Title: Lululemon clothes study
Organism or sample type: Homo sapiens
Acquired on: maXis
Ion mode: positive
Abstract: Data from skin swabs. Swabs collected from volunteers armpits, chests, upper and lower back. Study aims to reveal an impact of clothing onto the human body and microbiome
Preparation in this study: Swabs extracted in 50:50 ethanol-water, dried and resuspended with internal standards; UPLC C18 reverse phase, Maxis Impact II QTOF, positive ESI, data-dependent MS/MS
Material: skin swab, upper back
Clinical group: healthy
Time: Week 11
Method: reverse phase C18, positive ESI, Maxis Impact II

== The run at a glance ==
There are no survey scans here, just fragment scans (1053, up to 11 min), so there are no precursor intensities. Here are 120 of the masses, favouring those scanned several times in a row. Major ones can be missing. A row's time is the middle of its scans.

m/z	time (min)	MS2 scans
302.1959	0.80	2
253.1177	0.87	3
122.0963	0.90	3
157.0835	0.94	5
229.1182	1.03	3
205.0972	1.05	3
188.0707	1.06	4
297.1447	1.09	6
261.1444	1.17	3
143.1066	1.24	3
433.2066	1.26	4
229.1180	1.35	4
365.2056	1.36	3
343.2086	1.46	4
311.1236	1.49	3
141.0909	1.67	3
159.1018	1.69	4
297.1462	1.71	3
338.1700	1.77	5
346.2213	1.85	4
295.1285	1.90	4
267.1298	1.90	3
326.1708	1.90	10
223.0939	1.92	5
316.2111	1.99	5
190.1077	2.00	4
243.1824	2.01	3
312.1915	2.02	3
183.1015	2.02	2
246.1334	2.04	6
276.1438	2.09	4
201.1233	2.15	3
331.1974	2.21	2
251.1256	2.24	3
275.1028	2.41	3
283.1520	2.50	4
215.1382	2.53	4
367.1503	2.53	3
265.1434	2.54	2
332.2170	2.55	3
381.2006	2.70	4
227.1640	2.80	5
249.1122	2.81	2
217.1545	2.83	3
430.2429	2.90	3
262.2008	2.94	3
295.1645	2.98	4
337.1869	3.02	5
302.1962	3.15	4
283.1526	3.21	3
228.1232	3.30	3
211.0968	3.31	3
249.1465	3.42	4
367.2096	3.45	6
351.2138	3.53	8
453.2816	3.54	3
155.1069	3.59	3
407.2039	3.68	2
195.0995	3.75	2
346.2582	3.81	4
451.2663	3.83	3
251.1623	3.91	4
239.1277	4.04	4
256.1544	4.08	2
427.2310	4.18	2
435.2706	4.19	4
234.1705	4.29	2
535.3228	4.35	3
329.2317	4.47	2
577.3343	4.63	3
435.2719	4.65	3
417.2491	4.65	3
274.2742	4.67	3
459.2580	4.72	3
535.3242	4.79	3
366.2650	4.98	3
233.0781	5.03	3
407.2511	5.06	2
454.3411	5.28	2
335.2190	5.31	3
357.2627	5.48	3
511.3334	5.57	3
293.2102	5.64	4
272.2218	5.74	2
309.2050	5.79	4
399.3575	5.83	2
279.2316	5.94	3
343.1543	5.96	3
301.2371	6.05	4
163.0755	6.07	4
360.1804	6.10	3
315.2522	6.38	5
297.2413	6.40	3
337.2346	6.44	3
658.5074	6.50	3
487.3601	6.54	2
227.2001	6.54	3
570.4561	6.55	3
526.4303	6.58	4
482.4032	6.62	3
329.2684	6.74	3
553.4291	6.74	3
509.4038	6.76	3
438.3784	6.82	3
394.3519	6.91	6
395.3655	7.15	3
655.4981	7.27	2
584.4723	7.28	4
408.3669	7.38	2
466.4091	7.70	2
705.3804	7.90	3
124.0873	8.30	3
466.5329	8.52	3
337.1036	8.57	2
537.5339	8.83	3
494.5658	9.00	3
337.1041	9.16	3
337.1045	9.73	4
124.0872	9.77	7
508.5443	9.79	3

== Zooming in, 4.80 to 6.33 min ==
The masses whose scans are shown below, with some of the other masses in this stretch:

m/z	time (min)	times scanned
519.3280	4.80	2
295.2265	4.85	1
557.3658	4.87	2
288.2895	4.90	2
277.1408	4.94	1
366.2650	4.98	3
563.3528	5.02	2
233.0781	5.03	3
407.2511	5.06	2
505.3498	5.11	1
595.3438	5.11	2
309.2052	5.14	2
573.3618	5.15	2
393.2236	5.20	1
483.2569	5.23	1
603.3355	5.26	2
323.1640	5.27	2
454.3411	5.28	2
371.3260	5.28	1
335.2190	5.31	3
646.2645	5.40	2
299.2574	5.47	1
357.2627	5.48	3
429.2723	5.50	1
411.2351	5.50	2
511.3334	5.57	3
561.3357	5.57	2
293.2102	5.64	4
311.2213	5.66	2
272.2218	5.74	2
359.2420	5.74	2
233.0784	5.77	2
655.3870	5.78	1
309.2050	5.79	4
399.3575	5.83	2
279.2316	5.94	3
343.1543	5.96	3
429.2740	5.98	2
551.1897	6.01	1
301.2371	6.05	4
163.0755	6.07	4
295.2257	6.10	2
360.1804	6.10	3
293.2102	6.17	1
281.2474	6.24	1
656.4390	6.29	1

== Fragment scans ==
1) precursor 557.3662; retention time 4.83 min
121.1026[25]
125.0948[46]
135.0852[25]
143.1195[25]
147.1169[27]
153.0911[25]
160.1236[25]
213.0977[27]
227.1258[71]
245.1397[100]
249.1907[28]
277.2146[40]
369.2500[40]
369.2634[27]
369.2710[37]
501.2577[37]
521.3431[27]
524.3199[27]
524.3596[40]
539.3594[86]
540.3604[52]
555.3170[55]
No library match. No confident formula. Losses from the precursor: H2O to 539.3594, 2 H2O to 521.3431. By mass alone: 121.1026 C9H13+.

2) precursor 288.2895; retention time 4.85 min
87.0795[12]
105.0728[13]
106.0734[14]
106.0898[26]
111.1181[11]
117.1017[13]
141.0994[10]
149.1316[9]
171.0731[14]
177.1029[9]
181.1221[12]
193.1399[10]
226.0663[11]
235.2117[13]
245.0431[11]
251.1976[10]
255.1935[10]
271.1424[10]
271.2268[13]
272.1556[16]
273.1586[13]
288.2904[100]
Best ion formula, uncertain: C17H38NO2+. This scan alone may not settle the call. Much of the strong signal is not assigned to this ion.

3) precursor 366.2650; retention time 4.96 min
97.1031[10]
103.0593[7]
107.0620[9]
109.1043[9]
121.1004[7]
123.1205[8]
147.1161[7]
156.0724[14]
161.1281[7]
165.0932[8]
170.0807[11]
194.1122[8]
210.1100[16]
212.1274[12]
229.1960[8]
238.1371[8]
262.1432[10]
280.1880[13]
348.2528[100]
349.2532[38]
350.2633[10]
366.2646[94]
Best ion formula, uncertain: C21H36NO4+. This scan alone may not settle the call. Confidence 0.72.
Assigned peaks:
97.1031: C7H13+
121.1004: C9H13+
147.1161: C11H15+
170.0807: C8H12NO3+
212.1274: C11H18NO3+
229.1960: C17H25+
280.1880: C16H26NO3+ loss of C5H10O
348.2528: C21H34NO3+ loss of H2O
366.2646: C21H36NO4+ precursor

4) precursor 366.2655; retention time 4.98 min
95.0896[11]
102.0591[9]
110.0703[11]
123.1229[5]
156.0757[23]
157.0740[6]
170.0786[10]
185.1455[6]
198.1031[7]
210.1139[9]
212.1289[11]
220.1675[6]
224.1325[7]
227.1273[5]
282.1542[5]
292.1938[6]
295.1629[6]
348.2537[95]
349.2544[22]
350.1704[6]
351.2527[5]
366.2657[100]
Best ion formula, uncertain: C21H36NO4+. This scan alone may not settle the call. Confidence 0.72.
Assigned peaks:
210.1139: C11H16NO3+
212.1289: C11H18NO3+
227.1273: C12H19O4+
292.1938: C17H26NO3+ loss of C4H10O
348.2537: C21H34NO3+ loss of H2O
366.2657: C21H36NO4+ precursor

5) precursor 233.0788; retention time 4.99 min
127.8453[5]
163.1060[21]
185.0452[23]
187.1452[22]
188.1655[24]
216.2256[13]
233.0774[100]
Best ion formula, uncertain: C11H14NaO4+. This scan alone may not settle the call.

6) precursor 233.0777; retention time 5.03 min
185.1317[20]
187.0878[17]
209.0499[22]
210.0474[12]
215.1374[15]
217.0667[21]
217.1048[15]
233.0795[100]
Best ion formula, uncertain: C11H14NaO4+. This scan alone may not settle the call.

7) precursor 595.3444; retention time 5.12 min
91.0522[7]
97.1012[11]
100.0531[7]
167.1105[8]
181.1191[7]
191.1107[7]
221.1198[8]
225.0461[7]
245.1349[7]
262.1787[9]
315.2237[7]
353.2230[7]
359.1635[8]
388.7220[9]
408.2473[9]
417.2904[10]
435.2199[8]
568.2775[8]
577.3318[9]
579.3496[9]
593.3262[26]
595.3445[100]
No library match. No confident formula. Losses from the precursor: H2O to 577.3318. By mass alone: 97.1012 C7H13+.

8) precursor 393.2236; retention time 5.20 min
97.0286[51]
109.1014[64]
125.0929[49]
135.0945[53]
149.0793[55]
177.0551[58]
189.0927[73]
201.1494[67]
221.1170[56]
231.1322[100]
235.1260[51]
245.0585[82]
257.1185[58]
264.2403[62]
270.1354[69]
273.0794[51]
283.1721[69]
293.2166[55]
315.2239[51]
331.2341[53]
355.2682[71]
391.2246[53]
Best ion formula, uncertain: C22H33O6+. This ion alone may not settle the call. Much of the strong signal is not assigned to this ion.

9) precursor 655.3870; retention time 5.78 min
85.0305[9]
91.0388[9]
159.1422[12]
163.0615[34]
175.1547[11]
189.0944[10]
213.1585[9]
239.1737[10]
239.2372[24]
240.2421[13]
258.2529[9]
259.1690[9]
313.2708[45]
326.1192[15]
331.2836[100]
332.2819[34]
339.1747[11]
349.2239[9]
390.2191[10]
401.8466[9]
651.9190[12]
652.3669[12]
Best ion formula, uncertain: C31H59O14+.
Assigned peaks:
91.0388: C3H7O3+
163.0615: C6H11O5+
239.2372: C16H31O+
259.1690: C17H23O2+
313.2708: C19H37O3+
331.2836: C19H39O4+
339.1747: C25H23O+
349.2239: C17H33O7+

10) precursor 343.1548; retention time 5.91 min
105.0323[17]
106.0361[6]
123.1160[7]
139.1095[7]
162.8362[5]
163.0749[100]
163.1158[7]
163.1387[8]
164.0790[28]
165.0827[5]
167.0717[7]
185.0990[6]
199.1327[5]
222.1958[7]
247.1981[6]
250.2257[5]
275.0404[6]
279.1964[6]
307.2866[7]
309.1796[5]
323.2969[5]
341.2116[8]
Likely Di(propylene glycol) dibenzoate, CC(COCC(C)OC(=O)c1ccccc1)OC(=O)c1ccccc1 or a close isomer (C20H22O5, [M+H]+). Confidence 0.74.
Structure candidates for C20H22O5 [M+H]+, most likely first:
0.43 Di(propylene glycol) dibenzoate, CC(COCC(C)OC(=O)c1ccccc1)OC(=O)c1ccccc1
0.03 2-(2-benzoyloxypropoxy)propyl benzoate, CC(COC(=O)c1ccccc1)OCC(C)OC(=O)c1ccccc1
0.54 other
Assigned peaks:
105.0323: C7H5O+
123.1160: C9H15+
163.0749: C10H11O2+
167.0717: C9H11O3+

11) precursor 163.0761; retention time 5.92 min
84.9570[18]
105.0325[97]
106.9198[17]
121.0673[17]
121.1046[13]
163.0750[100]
Best ion formula, uncertain: C10H11O2+. Possibly formed in the source. Confidence 0.54.
Assigned peaks:
105.0325: C7H5O+ loss of C3H6O
163.0750: C10H11O2+ precursor

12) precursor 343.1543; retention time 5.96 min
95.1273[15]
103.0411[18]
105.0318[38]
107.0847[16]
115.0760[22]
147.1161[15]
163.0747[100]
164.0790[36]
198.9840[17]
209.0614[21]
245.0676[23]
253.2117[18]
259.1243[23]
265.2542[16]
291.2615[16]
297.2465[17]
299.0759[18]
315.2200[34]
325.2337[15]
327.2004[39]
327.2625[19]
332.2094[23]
C20H23O5+; most likely C20H22O5 as [M+H]+. No structure assigned. Much of the strong signal is not assigned to this ion.

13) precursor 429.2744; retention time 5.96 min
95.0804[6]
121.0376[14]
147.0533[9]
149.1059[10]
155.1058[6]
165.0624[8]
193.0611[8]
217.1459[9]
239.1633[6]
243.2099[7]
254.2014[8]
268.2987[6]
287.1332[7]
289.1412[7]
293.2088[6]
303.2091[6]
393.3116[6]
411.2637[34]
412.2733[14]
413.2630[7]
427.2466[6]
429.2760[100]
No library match. Formula candidates: C25H37N2O4+ 0.66; C22H41N2O4S+ 0.14. If right, neutral C25H36N2O4, [M+H]+. If C25H37N2O4+: assigned product ions: 411.2637 C25H35N2O3+, 293.2088 C18H29O3+, 289.1412 C17H21O4+, 243.2099 C18H27+, 239.1633 C14H23O3+, 193.0611 C9H9N2O3+, 155.1058 C9H15O2+, 149.1059 C9H13N2+. Losses from the precursor: H2O to 411.2637.

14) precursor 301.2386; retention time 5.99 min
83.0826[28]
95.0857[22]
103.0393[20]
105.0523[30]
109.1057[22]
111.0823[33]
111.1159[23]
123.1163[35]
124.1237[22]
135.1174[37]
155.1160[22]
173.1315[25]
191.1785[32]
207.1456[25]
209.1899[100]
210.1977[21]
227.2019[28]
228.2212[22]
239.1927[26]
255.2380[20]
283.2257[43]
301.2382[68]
Best ion formula, uncertain: C17H33O4+.

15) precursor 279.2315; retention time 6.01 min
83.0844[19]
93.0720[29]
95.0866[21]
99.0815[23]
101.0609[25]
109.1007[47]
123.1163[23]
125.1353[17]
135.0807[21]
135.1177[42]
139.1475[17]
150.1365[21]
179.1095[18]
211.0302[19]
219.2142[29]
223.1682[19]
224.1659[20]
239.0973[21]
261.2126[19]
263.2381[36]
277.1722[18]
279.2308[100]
Best ion formula, uncertain: C18H31O2+.

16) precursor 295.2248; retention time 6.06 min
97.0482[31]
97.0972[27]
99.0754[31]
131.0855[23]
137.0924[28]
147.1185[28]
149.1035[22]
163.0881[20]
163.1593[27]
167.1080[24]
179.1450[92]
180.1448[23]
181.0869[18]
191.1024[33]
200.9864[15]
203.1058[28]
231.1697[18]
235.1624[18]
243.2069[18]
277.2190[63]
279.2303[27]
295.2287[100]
The ion is C18H31O3+. This scan alone may not settle the call.

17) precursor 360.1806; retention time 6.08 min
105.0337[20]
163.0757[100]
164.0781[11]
Tentatively Di(propylene glycol) dibenzoate, CC(COCC(C)OC(=O)c1ccccc1)OC(=O)c1ccccc1 (C20H22O5, [M+NH4]+). Confidence 0.63. Class: Benzene and substituted derivatives.
Structure candidates for C20H22O5 [M+NH4]+, most likely first:
0.63 Di(propylene glycol) dibenzoate, CC(COCC(C)OC(=O)c1ccccc1)OC(=O)c1ccccc1
0.14 2-(2-benzoyloxypropoxy)propyl benzoate, CC(COC(=O)c1ccccc1)OCC(C)OC(=O)c1ccccc1
0.06 2-(1-benzoyloxypropan-2-yloxy)propyl benzoate, CC(COC(=O)c1ccccc1)OC(C)COC(=O)c1ccccc1
0.04 3-(3-benzoyloxypropoxy)propyl benzoate, O=C(OCCCOCCCOC(=O)c1ccccc1)c1ccccc1
0.13 other
Assigned peaks:
105.0337: C7H5O+
163.0757: C10H11O2+

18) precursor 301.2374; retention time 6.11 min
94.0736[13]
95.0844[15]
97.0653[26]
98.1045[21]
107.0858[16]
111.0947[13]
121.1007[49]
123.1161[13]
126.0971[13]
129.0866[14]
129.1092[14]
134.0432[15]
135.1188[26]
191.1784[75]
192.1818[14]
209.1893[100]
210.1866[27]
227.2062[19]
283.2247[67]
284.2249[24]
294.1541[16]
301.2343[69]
Probably MG 14:1, C17H32O4, as [M+H]+. Confidence 0.74.
Assigned peaks:
95.0844: C7H11+
97.0653: C6H9O+
107.0858: C8H11+
121.1007: C9H13+
123.1161: C9H15+
135.1188: C10H15+
191.1784: C14H23+
209.1893: C14H25O+ loss of C3H8O3
283.2247: C17H31O3+ loss of H2O
301.2343: C17H33O4+ precursor

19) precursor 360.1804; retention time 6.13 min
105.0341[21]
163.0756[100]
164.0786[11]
Tentatively Di(propylene glycol) dibenzoate, CC(COCC(C)OC(=O)c1ccccc1)OC(=O)c1ccccc1 (C20H22O5, [M+NH4]+). Confidence 0.62.
Structure candidates for C20H22O5 [M+NH4]+, most likely first:
0.62 Di(propylene glycol) dibenzoate, CC(COCC(C)OC(=O)c1ccccc1)OC(=O)c1ccccc1
0.14 2-(2-benzoyloxypropoxy)propyl benzoate, CC(COC(=O)c1ccccc1)OCC(C)OC(=O)c1ccccc1
0.06 2-(1-benzoyloxypropan-2-yloxy)propyl benzoate, CC(COC(=O)c1ccccc1)OC(C)COC(=O)c1ccccc1
0.04 3-(3-benzoyloxypropoxy)propyl benzoate, O=C(OCCCOCCCOC(=O)c1ccccc1)c1ccccc1
0.14 other
Assigned peaks:
105.0341: C7H5O+
163.0756: C10H11O2+

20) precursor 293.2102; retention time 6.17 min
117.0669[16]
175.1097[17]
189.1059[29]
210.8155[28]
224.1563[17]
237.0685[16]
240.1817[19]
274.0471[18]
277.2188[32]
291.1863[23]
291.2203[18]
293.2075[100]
Best ion formula, uncertain: C16H30NaO3+. This ion alone may not settle the call.

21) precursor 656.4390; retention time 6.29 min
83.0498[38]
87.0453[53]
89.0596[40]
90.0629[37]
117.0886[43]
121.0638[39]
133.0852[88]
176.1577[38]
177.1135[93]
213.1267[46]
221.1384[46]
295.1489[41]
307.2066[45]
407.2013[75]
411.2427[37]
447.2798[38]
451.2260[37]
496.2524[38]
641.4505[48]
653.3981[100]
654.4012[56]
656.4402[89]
Best ion formula, uncertain: C33H63NNaO10+. This ion alone may not settle the call. Confidence 0.62.
Assigned peaks:
83.0498: C5H7O+
87.0453: C4H7O2+
89.0596: C4H9O2+
133.0852: C6H13O3+
177.1135: C8H17O4+
221.1384: C10H21O5+
656.4402: C33H63NNaO10+ precursor

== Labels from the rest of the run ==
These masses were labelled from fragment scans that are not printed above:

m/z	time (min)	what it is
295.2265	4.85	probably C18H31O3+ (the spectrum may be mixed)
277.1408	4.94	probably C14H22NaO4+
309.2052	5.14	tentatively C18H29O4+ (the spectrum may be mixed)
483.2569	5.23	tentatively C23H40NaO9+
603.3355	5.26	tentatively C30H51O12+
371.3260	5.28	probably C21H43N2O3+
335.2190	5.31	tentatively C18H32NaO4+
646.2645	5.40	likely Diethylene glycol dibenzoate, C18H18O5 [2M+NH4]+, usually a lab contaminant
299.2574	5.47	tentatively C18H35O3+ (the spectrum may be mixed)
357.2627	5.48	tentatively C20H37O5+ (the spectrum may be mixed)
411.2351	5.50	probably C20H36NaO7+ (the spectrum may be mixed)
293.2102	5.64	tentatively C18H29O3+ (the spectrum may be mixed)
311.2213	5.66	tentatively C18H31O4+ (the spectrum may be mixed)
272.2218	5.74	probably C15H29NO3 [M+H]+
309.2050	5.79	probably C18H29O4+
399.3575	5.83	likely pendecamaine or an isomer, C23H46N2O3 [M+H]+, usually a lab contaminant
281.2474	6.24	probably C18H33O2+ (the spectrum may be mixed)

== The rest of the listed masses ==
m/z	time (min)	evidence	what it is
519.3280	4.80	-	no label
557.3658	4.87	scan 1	no label
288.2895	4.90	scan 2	tentatively C17H38NO2+ (the spectrum may be mixed)
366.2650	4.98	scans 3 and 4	tentatively C21H36NO4+
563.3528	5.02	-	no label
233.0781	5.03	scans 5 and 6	tentatively C11H14NaO4+
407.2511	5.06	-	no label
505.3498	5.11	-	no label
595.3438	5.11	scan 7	no label
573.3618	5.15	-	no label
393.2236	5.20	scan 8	tentatively C22H33O6+ (the spectrum may be mixed)
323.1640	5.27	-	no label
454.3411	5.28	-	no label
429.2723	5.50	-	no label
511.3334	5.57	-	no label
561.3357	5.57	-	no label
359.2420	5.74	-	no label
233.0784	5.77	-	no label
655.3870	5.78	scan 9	tentatively C31H59O14+
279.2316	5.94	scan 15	tentatively C18H31O2+
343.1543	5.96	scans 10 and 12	likely Di(propylene glycol) dibenzoate or an isomer, C20H22O5 [M+H]+, usually a lab contaminant
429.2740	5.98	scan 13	no label
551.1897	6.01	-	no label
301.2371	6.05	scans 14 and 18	likely MG 14:1, C17H32O4 [M+H]+
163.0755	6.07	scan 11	tentatively C10H11O2+
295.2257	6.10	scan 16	probably C18H31O3+
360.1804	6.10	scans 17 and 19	tentatively Di(propylene glycol) dibenzoate, C20H22O5 [M+NH4]+, usually a lab contaminant
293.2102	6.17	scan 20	tentatively C16H30NaO3+
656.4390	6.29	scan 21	tentatively C33H63NNaO10+